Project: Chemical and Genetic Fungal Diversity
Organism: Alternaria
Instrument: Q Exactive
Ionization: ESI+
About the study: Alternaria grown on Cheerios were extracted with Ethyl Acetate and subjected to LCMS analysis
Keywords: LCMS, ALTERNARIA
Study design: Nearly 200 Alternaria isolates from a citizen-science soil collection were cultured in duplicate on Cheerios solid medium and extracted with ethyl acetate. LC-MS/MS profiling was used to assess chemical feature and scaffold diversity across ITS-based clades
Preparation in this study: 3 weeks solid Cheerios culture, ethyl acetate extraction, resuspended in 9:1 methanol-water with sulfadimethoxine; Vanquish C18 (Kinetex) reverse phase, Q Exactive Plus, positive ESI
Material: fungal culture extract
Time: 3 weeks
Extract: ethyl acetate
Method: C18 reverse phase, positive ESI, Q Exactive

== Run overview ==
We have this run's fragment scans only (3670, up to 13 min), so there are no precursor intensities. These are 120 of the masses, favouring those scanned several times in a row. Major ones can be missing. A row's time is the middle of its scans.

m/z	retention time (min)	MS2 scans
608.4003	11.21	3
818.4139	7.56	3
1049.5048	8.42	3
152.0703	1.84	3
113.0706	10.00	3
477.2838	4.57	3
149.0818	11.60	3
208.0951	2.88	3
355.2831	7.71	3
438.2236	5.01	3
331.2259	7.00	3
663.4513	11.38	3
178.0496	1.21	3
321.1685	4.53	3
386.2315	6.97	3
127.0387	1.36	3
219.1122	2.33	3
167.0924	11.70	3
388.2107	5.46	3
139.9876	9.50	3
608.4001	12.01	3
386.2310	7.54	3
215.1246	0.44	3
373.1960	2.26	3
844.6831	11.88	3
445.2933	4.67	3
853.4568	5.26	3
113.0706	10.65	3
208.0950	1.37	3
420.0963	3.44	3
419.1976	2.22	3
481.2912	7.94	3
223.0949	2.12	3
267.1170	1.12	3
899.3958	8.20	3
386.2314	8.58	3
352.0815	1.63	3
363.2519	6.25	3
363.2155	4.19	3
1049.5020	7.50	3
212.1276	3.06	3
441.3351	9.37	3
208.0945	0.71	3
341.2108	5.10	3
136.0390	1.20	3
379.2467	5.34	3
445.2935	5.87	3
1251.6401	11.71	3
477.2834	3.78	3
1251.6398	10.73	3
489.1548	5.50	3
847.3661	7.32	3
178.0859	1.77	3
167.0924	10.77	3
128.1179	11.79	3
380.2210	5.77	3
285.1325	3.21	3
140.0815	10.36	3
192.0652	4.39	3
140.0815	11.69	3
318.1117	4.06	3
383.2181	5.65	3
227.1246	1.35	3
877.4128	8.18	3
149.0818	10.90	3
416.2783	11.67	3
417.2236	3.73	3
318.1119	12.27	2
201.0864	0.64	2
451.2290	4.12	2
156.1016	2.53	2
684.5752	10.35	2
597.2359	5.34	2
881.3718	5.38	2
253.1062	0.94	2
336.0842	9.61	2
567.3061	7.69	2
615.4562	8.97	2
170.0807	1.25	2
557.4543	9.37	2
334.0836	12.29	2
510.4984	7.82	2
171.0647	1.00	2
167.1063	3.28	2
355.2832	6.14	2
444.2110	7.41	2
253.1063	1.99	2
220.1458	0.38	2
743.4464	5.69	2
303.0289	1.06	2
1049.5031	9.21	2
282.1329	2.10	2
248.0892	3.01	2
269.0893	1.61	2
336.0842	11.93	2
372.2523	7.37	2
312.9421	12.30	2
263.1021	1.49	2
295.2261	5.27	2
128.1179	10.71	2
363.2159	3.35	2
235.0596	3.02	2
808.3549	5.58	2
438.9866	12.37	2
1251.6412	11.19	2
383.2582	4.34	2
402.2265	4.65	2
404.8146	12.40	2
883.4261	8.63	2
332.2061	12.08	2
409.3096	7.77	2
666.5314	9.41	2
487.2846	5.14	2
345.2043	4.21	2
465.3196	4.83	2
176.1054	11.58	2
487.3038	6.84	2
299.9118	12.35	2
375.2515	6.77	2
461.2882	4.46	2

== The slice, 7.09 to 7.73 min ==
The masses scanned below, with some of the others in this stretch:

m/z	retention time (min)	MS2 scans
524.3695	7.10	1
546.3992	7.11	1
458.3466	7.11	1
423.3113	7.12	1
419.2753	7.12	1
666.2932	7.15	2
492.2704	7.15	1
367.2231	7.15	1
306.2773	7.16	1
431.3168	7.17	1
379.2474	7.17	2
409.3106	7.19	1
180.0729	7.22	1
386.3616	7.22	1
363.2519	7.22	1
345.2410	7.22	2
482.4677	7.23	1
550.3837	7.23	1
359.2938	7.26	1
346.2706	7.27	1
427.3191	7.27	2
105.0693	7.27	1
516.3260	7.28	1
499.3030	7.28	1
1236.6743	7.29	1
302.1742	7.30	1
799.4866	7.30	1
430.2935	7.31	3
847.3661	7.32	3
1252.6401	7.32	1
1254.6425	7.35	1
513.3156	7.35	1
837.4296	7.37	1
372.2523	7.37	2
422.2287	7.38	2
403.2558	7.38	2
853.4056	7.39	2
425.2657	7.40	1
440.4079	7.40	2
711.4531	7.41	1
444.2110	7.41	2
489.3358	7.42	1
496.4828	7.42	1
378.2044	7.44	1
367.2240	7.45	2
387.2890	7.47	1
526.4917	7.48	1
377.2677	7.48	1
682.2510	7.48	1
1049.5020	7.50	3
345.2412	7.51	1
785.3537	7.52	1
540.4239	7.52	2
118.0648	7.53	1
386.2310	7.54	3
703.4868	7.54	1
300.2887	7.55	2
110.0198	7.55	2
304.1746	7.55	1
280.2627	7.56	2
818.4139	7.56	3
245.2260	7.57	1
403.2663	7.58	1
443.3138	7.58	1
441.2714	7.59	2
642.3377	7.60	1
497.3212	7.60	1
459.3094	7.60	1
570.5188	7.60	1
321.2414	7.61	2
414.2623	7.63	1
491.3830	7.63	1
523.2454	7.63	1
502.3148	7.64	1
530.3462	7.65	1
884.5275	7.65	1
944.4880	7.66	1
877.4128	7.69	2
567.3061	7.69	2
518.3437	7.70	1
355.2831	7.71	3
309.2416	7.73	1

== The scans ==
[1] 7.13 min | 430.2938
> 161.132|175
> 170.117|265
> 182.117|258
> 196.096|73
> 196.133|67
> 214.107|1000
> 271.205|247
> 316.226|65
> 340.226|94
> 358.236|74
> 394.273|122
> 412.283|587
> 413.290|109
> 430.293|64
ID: Level 2: C26H39NO4 | [M+H]+ | CCC(C)c1c(O)c(C(=O)C2C3C(C)CC(C)CC3C=CC2C2(C)OC2C)c(O)n1C.
Fragment ions: 161.132: C12H17+; 170.117: C9H16NO2+ from *c1c(O)c(C(C)CC)n(C)c1O; 182.117: C10H16NO2+; 196.096: C10H14NO3+ from *C(=O)c1c(O)c(C(C)CC)n(C)c1O; 196.133: C11H18NO2+; 214.107: C10H16NO4+; 316.226: C20H30NO2+; 340.226: C22H30NO2+; 358.236: C22H32NO3+ from *C1C=CC2CC(C)CC(C)C2C1C(=O)c1c(O)c(C(C)CC)n(C)c1O; 394.273: C26H36NO2+; 412.283: C26H38NO3+; 430.293: precursor

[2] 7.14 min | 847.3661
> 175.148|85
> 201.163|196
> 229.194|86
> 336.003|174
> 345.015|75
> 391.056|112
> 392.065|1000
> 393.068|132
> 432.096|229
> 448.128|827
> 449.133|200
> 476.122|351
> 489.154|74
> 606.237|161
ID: No formula scored well. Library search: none.

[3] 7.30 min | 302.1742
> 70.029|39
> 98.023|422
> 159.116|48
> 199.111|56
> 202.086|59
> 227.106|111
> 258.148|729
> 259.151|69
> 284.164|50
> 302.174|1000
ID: Ion C18H24NO3+, likely [M+H]+ of C18H23NO3; structure open.
Fragment ions: 70.029: C3H4NO+; 98.023: C4H4NO2+; 159.116: C12H15+; 199.111: C14H15O+; 202.086: C12H12NO2+; 227.106: C15H15O2+; 258.148: C16H20NO2+; 284.164: C18H22NO2+; 302.174: precursor

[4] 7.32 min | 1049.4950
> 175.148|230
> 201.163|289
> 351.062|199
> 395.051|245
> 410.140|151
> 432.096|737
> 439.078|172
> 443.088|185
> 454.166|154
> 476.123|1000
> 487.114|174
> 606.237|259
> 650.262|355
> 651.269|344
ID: No formula scored well. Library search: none.

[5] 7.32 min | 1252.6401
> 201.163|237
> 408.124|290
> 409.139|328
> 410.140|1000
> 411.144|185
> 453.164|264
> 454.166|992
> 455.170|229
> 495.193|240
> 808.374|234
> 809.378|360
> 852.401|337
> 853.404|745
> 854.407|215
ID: No formula scored well. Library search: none.

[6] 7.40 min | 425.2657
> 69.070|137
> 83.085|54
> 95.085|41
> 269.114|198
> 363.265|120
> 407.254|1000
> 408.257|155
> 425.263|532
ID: Formula candidates: C20H42O7P+, score 0.60; C25H38NaO4+, score 0.15. Top candidate: [M+H]+ of C20H41O7P. If C20H42O7P+: fragments: 407.254 C20H40O6P+, 363.265 C19H40O4P+, 269.114 C10H22O6P+, 95.085 C7H11+, 83.085 C6H11+, 69.070 C5H9+. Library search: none.

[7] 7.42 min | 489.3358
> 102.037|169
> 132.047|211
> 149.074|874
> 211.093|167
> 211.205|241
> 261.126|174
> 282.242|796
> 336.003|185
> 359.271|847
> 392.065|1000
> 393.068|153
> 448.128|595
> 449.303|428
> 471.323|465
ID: Ion C25H49N2O5S+, likely [M+H]+ of C25H48N2O5S; structure open. Likely class: Fatty Acyls.
Ranked candidates for C25H48N2O5S [M+H]+: CCCCCCCCCCCCCC(=O)SCCNC(=O)CCNC(=O)C(O)C(C)(C)CO (in silico), p=0.12; not listed, p=0.88
Fragment ions: 102.037: C4H8NS+; 132.047: C5H10NOS+; 149.074: C5H13N2OS+; 211.205: C14H27O+; 282.242: C17H32NO2+; 359.271: C19H39N2O2S+; 449.303: C22H45N2O5S+; 471.323: C25H47N2O4S+

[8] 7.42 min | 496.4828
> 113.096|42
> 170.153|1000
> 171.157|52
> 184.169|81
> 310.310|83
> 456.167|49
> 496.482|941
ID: Ion C30H62N3O2+, likely [M+H]+ of C30H61N3O2; structure open. Likely class: Fatty Acyls.
Ranked candidates for C30H61N3O2 [M+H]+: CCCCCCCCCCCCCCCC(=O)NCCCCNCCCNC(=O)CCCCCC (in silico), p=0.11; not listed, p=0.89
Fragment ions: 113.096: C7H13O+; 170.153: C10H20NO+; 184.169: C11H22NO+; 310.310: C20H40NO+; 496.482: precursor

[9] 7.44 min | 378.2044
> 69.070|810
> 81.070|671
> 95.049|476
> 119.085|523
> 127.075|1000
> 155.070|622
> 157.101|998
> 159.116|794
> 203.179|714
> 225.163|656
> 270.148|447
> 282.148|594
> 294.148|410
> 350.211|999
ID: Losses from the precursor: CO to 350.211. Low-mass fragments fit 159.116 C12H15+, 157.101 C12H13+, 155.070 C8H11O3+, 127.075 C7H11O2+, 119.085 C9H11+, 95.049 C6H7O+, 81.070 C6H9+, 69.070 C5H9+. Formula candidates: C24H28NO3+, score 0.28; C16H32N3O5S+, score 0.14. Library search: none.

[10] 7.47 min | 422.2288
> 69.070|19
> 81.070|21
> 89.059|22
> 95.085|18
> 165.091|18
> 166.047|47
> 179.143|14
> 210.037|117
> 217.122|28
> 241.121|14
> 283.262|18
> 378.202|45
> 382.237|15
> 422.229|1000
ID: Tentative composition C24H33NNaO4+. This scan alone may not settle the call.
Fragment ions: 69.070: C5H9+; 81.070: C6H9+; 95.085: C7H11+; 165.091: C10H13O2+; 166.047: C6H9NNaO3+; 179.143: C12H19O+; 217.122: C14H17O2+; 241.121: C16H17O2+; 378.202: C22H29NNaO3+; 382.237: C24H32NO3+; 422.229: precursor

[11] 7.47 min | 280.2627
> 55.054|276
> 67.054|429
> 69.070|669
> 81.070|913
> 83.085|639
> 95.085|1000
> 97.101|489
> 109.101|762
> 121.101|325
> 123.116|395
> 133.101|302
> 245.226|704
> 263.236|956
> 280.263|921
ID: A weak lead: FA 18:2 amide, C18H33NO, [M+H]+.
Fragment ions: 55.054: C4H7+; 67.054: C5H7+; 69.070: C5H9+; 81.070: C6H9+; 83.085: C6H11+; 95.085: C7H11+; 97.101: C7H13+; 109.101: C8H13+; 123.116: C9H15+; 133.101: C10H13+; 245.226: C18H29+; 263.236: C18H31O+; 280.263: precursor

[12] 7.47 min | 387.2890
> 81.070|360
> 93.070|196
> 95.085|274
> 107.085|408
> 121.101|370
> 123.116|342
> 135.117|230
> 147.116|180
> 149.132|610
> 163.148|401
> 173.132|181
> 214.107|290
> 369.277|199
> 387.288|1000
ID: Composition C25H39O3+; not identified further. Likely class: Prenol lipids.
Fragment ions: 81.070: C6H9+; 93.070: C7H9+; 95.085: C7H11+; 107.085: C8H11+; 123.116: C9H15+; 135.117: C10H15+; 147.116: C11H15+; 149.132: C11H17+; 163.148: C12H19+; 173.132: C13H17+; 369.277: C25H37O2+; 387.288: precursor

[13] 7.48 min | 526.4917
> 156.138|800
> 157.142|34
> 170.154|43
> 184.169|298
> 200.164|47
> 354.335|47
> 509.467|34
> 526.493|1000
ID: Tentative composition C31H64N3O3+. This scan alone may not settle the call.
Fragment ions: 156.138: C9H18NO+; 170.154: C10H20NO+; 184.169: C11H22NO+; 200.164: C11H22NO2+; 354.335: C22H44NO2+; 509.467: C31H61N2O3+; 526.493: precursor

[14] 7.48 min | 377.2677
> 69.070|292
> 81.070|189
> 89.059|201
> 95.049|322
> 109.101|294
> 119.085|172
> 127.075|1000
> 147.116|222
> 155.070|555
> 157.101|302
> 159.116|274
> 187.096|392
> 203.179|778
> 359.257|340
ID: Composition C23H37O4+; not identified further.
Fragment ions: 69.070: C5H9+; 81.070: C6H9+; 95.049: C6H7O+; 109.101: C8H13+; 119.085: C9H11+; 127.075: C7H11O2+; 147.116: C11H15+; 155.070: C8H11O3+; 157.101: C12H13+; 159.116: C12H15+; 187.096: C9H15O4+; 203.179: C15H23+; 359.257: C23H35O3+

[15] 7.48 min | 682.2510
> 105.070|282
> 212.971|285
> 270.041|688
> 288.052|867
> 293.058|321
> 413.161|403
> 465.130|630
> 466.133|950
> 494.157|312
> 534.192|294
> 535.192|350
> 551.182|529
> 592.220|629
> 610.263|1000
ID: Low-mass fragments fit 105.070 C8H9+. No formula scored well. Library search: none.

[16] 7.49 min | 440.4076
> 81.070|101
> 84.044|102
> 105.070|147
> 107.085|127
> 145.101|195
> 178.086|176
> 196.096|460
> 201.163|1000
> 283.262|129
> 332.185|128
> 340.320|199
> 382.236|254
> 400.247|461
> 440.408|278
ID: Ion C27H54NO3+, likely [M+H]+ of C27H53NO3; structure open. This scan alone may not settle the call.
Ranked candidates for C27H53NO3 [M+H]+: CCCCCCCCCCCCCCCC(=O)OCCN1C(C)(C)CC(O)CC1(C)C (in silico), p=0.16; not listed, p=0.84
Fragment ions: 81.070: C6H9+; 84.044: C4H6NO+; 105.070: C8H9+; 107.085: C8H11+; 145.101: C11H13+; 201.163: C15H21+; 283.262: C18H35O2+; 340.320: C21H42NO2+; 440.408: precursor

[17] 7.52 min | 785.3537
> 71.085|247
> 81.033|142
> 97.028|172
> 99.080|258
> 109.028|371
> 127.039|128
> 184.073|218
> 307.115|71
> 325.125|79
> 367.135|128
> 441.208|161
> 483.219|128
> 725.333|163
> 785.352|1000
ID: Losses from the precursor: C2H4O2 to 725.333. Low-mass fragments fit 127.039 C6H7O3+, 109.028 C6H5O2+, 99.080 C6H11O+, 97.028 C5H5O2+, 81.033 C5H5O+, 71.085 C5H11+. No formula scored well. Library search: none.

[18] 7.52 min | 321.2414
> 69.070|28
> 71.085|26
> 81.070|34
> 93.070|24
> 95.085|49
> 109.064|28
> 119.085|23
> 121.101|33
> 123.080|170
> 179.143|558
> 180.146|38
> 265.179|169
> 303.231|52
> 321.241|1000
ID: A weak lead: FA 20:4;O, C20H32O3, [M+H]+.
Fragment ions: 69.070: C5H9+; 71.085: C5H11+; 81.070: C6H9+; 93.070: C7H9+; 95.085: C7H11+; 109.064: C7H9O+; 119.085: C9H11+; 123.080: C8H11O+; 179.143: C12H19O+; 265.179: C16H25O3+; 303.231: C20H31O2+; 321.241: precursor

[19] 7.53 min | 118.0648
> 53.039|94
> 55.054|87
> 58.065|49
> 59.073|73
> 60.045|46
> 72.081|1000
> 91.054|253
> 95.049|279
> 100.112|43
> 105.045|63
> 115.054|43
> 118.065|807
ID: Tentative composition C8H8N+.

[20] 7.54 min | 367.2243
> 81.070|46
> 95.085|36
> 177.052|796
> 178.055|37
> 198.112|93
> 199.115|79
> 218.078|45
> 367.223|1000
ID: Tentative composition C22H32NaO3+. Likely class: Prenol lipids.
Ranked candidates for C22H32O3 [M+Na]+: Tricycloalternarene 4a, COC1CCC(=O)C2=C1OC1(C)CC=C(C(C)CCC=C(C)C)C1C2, p=0.18; Tricycloalternarene 4b, COC1CCC2=C(CC3C(C(C)CCC=C(C)C)=CCC3(C)O2)C1=O, p=0.16; not listed, p=0.66
Fragment ions: 81.070: C6H9+; 95.085: C7H11+; 177.052: C8H10NaO3+; 367.223: precursor

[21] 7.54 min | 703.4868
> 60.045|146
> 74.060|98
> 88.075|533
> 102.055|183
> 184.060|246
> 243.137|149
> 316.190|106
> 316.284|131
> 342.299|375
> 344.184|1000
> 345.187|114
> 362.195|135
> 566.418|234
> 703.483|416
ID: Formula candidates: C40H67N2O8+, score 0.58. If C40H67N2O8+: assigned product ions: 566.418 C36H56NO4+, 362.195 C20H28NO5+, 344.184 C20H26NO4+, 342.299 C20H40NO3+, 316.284 C18H38NO3+, 316.190 C19H26NO3+, 243.137 C16H19O2+, 184.060 C8H10NO4+, 102.055 C4H8NO2+, 88.075 C4H10NO+, 74.060 C3H8NO+, 60.045 C2H6NO+. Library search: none.

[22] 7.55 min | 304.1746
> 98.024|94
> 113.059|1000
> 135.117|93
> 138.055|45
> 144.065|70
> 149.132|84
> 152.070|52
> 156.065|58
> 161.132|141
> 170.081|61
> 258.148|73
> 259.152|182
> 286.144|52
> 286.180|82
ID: Tentatively C=C(C)C(=O)OCCOCCOCCOC(=O)C(=C)C (C14H22O6, [M+NH4]+).
Ranked candidates for C14H22O6 [M+NH4]+: C=C(C)C(=O)OCCOCCOCCOC(=O)C(=C)C, p=0.60; not listed, p=0.40
Fragment ions: 113.059: C6H9O2+; 135.117: C10H15+; 149.132: C11H17+; 152.070: C8H10NO2+; 156.065: C7H10NO3+; 161.132: C12H17+; 170.081: C8H12NO3+

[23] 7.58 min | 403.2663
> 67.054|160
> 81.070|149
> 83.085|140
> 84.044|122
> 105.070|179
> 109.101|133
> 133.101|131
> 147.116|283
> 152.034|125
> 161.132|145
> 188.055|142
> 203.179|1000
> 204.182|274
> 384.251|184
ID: Low-mass fragments fit 161.132 C12H17+, 147.116 C11H15+, 133.101 C10H13+, 109.101 C8H13+, 105.070 C8H9+, 84.044 C4H6NO+, 83.085 C6H11+, 81.070 C6H9+, 67.054 C5H7+. No formula scored well. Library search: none.

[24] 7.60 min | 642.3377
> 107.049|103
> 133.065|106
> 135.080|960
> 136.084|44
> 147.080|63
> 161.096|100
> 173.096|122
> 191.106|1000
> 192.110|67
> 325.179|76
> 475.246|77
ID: [M+NH4]+ of C39H44O7, probably CC(C)(c1ccc(OCC(O)COc2ccc(C(C)(C)c3ccc(OCC4CO4)cc3)cc2)cc1)c1ccc(OCC2CO2)cc1. Likely class: Benzene and substituted derivatives.
Ranked candidates for C39H44O7 [M+NH4]+: CC(C)(c1ccc(OCC(O)COc2ccc(C(C)(C)c3ccc(OCC4CO4)cc3)cc2)cc1)c1ccc(OCC2CO2)cc1, p=0.70; not listed, p=0.30
Fragment ions: 107.049: C7H7O+; 133.065: C9H9O+; 135.080: C9H11O+; 147.080: C10H11O+; 161.096: C11H13O+; 173.096: C12H13O+; 191.106: C12H15O2+ from *C(C)(C)c1ccc(OCC2CO2)cc1; 325.179: C21H25O3+; 475.246: C30H35O5+

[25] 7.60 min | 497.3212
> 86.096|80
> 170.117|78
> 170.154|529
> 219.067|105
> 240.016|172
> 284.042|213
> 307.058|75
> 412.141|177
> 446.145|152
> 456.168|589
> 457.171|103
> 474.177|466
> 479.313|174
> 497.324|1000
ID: Low-mass fragments fit 170.154 C10H20NO+, 170.117 C9H16NO2+, 86.096 C5H12N+. No formula scored well. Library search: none.

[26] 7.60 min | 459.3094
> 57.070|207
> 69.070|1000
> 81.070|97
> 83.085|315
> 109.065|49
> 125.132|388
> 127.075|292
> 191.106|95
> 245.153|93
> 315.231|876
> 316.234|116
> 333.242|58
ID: [M+H]+ of C28H42O5; a weak lead is Chaxine B, CC(C)C(C)C=CC(C)C1CCC2C(=CC(=O)OC3(C)CCC(O)CC3=O)C(=O)CCC21C or something close to it. Likely class: Prenol lipids.
Ranked candidates for C28H42O5 [M+H]+: Chaxine B, CC(C)C(C)C=CC(C)C1CCC2C(=CC(=O)OC3(C)CCC(O)CC3=O)C(=O)CCC21C, p=0.38; CC(C)C(C)C=CC(C)C1CCC2C(=CC(=O)OC3CCC(C)(O)C(=O)C3)C(=O)CCC21C, p=0.22; not listed, p=0.40
Fragment ions: 57.070: C4H9+; 69.070: C5H9+; 81.070: C6H9+; 83.085: C6H11+; 109.065: C7H9O+; 125.132: C9H17+; 127.075: C7H11O2+; 191.106: C12H15O2+; 245.153: C16H21O2+; 315.231: C21H31O2+; 333.242: C21H33O3+

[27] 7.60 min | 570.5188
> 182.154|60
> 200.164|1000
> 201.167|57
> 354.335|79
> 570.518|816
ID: Formula candidates: C33H68N3O4+, score 0.28. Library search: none.

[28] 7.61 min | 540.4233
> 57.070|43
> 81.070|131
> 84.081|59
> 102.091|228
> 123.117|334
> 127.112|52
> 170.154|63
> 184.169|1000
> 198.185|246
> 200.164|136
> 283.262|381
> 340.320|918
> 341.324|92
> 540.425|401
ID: Ion C31H58NO6+, likely [M+H]+ of C31H57NO6; structure open.
Ranked candidates for C31H57NO6 [M+H]+: CCCCCCCCCCCCCCCC(=O)OCCN1C(C)(C)CC(OC(=O)CCC(=O)O)CC1(C)C (in silico), p=0.15; not listed, p=0.85
Fragment ions: 57.070: C4H9+; 81.070: C6H9+; 84.081: C5H10N+; 102.091: C5H12NO+; 123.117: C9H15+; 127.112: C8H15O+; 170.154: C10H20NO+; 184.169: C11H22NO+; 198.185: C12H24NO+; 200.164: C11H22NO2+; 283.262: C18H35O2+; 340.320: C21H42NO2+; 540.425: precursor

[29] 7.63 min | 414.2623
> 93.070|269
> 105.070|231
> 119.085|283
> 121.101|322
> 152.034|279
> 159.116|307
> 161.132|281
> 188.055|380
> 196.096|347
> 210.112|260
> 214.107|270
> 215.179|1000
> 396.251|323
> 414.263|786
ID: Ion C25H36NO4+, likely [M+H]+ of C25H35NO4; structure open.
Ranked candidates for C25H35NO4 [M+H]+: Phomasetin, CC=CC=CC1C(C)=CC2CC(C)CCC2C1(C)C(O)=C1C(=O)C(CO)N(C)C1=O, p=0.48; Coniosetin, CC=CC=CC1C(C)=CC2CC(C)CCC2C1(C)C(O)=C1C(=O)C(C(C)O)N=C1O, p=0.16; not listed, p=0.36
Fragment ions: 93.070: C7H9+; 105.070: C8H9+; 119.085: C9H11+; 152.034: C7H6NO3+; 159.116: C12H15+; 161.132: C12H17+; 196.096: C10H14NO3+; 210.112: C11H16NO3+; 214.107: C10H16NO4+; 215.179: C16H23+; 414.263: precursor

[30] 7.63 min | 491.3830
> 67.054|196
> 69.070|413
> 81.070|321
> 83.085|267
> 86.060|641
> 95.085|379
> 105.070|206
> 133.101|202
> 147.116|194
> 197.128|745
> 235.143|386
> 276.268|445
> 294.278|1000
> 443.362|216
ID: Composition C29H51N2O4+; not identified further.
Fragment ions: 67.054: C5H7+; 69.070: C5H9+; 81.070: C6H9+; 83.085: C6H11+; 86.060: C4H8NO+; 95.085: C7H11+; 105.070: C8H9+; 133.101: C10H13+; 147.116: C11H15+; 197.128: C10H17N2O2+; 235.143: C13H19N2O2+; 276.268: C19H34N+; 294.278: C19H36NO+; 443.362: C28H47N2O2+

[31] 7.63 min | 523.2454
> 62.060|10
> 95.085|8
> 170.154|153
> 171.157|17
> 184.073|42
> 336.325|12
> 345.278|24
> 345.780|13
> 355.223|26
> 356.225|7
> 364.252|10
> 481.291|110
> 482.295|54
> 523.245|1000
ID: Tentative composition C29H40KO6+. This ion alone may not settle the call.

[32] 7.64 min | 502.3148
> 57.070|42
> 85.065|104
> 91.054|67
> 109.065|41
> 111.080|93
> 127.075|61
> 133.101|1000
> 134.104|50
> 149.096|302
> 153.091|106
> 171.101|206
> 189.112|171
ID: [M+NH4]+ of C29H40O6; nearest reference c1(C2OC(C(O)CO)C3OC(c4ccc(CCC)cc4)OC(CCC)C3O2)ccc(CCC)cc1, or a close isomer. Class: Benzene and substituted derivatives.
Fragment ions: 85.065: C5H9O+; 91.054: C7H7+; 109.065: C7H9O+; 133.101: C10H13+; 149.096: C10H13O+; 153.091: C9H13O2+; 171.101: C9H15O3+; 189.112: C9H17O4+

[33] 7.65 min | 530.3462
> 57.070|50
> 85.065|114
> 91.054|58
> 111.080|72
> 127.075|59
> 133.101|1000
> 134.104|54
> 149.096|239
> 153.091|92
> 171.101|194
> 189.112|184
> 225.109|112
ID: Ion C31H48NO6+, likely [M+NH4]+ of C31H44O6; structure open. Likely class: Benzene and substituted derivatives.
Fragment ions: 57.070: C4H9+; 85.065: C5H9O+; 91.054: C7H7+; 111.080: C7H11O+; 127.075: C7H11O2+; 133.101: C10H13+; 149.096: C10H13O+; 153.091: C9H13O2+; 171.101: C9H15O3+; 189.112: C9H17O4+

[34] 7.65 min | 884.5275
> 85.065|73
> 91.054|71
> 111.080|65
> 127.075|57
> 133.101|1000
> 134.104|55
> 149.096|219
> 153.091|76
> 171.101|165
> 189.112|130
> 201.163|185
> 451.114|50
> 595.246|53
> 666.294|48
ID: Ion C48H74N3O12+, likely [2M+NH4]+ of C24H35NO6; structure open. This ion alone may not settle the call.
Fragment ions: 85.065: C5H9O+; 91.054: C7H7+; 111.080: C7H11O+; 127.075: C7H11O2+; 133.101: C10H13+; 149.096: C10H13O+; 153.091: C9H13O2+; 171.101: C9H15O3+; 189.112: C9H17O4+; 201.163: C15H21+

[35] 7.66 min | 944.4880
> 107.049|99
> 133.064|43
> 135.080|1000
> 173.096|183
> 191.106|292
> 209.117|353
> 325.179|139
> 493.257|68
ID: Ion C57H70NO11+, likely [M+NH4]+ of C57H66O11; structure open.
Ranked candidates for C57H66O11 [M+NH4]+: CC(C)(c1ccc(OCC(O)CO)cc1)c1ccc(OCC(O)COc2ccc(C(C)(C)c3ccc(OCC(O)COc4ccc(C(C)(C)c5ccc(OCC6CO6)cc5)cc4)cc3)cc2)cc1 (in silico), p=0.16; not listed, p=0.84
Fragment ions: 107.049: C7H7O+; 133.064: C9H9O+; 135.080: C9H11O+; 173.096: C12H13O+; 191.106: C12H15O2+; 209.117: C12H17O3+; 325.179: C21H25O3+; 493.257: C30H37O6+

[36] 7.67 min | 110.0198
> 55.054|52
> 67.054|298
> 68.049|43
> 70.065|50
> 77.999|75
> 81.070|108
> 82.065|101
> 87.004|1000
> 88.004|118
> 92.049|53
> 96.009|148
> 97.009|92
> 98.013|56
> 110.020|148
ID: Likely inorganic or metal-containing ion. This scan alone may not settle the call.

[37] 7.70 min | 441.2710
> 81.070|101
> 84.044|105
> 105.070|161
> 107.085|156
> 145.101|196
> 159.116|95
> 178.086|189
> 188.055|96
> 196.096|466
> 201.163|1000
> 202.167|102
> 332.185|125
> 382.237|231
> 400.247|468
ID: Low-mass fragments fit 159.116 C12H15+, 145.101 C11H13+, 107.085 C8H11+, 105.070 C8H9+, 84.044 C4H6NO+, 81.070 C6H9+. No formula scored well. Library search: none.

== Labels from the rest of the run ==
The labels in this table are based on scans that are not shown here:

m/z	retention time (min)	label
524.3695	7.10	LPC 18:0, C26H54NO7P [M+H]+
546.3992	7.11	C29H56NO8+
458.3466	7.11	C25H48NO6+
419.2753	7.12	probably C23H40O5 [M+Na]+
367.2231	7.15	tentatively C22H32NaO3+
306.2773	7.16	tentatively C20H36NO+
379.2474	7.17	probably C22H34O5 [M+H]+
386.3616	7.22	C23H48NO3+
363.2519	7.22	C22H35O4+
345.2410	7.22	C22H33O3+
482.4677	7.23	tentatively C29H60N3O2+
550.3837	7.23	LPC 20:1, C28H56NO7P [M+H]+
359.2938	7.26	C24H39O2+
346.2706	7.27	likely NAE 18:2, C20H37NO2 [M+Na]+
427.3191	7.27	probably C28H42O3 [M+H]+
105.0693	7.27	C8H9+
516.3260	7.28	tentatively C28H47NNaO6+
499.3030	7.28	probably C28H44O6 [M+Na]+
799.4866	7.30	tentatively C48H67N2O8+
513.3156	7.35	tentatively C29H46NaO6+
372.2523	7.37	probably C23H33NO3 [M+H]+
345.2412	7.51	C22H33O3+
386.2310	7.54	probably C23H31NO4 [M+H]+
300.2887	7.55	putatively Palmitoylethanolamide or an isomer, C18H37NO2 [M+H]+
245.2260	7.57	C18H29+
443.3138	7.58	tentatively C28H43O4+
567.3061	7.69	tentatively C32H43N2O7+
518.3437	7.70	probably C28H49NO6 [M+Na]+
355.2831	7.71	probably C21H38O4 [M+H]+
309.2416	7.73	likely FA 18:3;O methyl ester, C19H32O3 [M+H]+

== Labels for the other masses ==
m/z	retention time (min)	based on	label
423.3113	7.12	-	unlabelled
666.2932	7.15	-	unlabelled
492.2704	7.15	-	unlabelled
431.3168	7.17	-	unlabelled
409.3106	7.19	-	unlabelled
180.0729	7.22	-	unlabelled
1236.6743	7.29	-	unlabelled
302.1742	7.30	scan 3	probably C18H23NO3 [M+H]+
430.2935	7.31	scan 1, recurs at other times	putatively CCC(C)c1c(O)c(C(=O)C2C3C(C)CC(C)CC3C=CC2C2(C)OC2C)c(O)n1C, C26H39NO4 [M+H]+ (perhaps background, or a peak's tail)
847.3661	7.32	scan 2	unlabelled
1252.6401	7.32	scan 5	unlabelled
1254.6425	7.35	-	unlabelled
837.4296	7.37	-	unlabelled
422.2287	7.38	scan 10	tentatively C24H33NNaO4+
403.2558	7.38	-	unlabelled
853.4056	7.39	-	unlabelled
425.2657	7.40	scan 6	unlabelled
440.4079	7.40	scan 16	probably C27H53NO3 [M+H]+
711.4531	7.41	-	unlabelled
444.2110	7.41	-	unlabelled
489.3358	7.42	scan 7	probably C25H48N2O5S [M+H]+
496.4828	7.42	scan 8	probably C30H61N3O2 [M+H]+
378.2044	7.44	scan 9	unlabelled
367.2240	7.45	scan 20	tentatively C22H32NaO3+
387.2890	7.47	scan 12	C25H39O3+
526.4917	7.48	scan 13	tentatively C31H64N3O3+
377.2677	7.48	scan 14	C23H37O4+
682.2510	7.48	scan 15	unlabelled
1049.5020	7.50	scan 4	unlabelled
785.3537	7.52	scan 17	unlabelled
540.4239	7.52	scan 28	probably C31H57NO6 [M+H]+
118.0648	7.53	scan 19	tentatively C8H8N+
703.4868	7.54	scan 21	unlabelled
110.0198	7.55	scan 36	probably an inorganic or metal-containing ion
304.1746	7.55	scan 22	tentatively C=C(C)C(=O)OCCOCCOCCOC(=O)C(=C)C, C14H22O6 [M+NH4]+, usually a lab contaminant
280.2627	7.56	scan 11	tentatively FA 18:2 amide, C18H33NO [M+H]+
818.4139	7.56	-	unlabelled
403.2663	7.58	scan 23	unlabelled
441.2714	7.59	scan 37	unlabelled
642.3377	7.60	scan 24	likely CC(C)(c1ccc(OCC(O)COc2ccc(C(C)(C)c3ccc(OCC4CO4)cc3)cc2)cc1)c1ccc(OCC2CO2)cc1, C39H44O7 [M+NH4]+, usually a lab contaminant
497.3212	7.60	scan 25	unlabelled
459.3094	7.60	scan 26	tentatively Chaxine B or an isomer, C28H42O5 [M+H]+
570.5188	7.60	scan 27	unlabelled
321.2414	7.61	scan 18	tentatively FA 20:4;O, C20H32O3 [M+H]+
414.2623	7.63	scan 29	probably C25H35NO4 [M+H]+
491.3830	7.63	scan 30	C29H51N2O4+
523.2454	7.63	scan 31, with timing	probably [M+K]+ of the molecule that gives 502.3148 (C29H40O6)
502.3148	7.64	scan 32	tentatively CCCc1ccc(C2OC(C(O)CO)C3OC(c4ccc(CCC)cc4)OC(CCC)C3O2)cc1 or an isomer, C29H40O6 [M+NH4]+
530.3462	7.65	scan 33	probably C31H44O6 [M+NH4]+
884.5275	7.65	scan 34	probably C24H35NO6 [2M+NH4]+
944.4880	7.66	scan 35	probably C57H66O11 [M+NH4]+
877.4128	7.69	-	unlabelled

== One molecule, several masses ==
- At 7.64 min, 2 masses probably come from one molecule, tentatively CCCc1ccc(C2OC(C(O)CO)C3OC(c4ccc(CCC)cc4)OC(CCC)C3O2)cc1 or an isomer (C29H40O6): 502.3148 [M+NH4]+ and 523.2454 [M+K]+.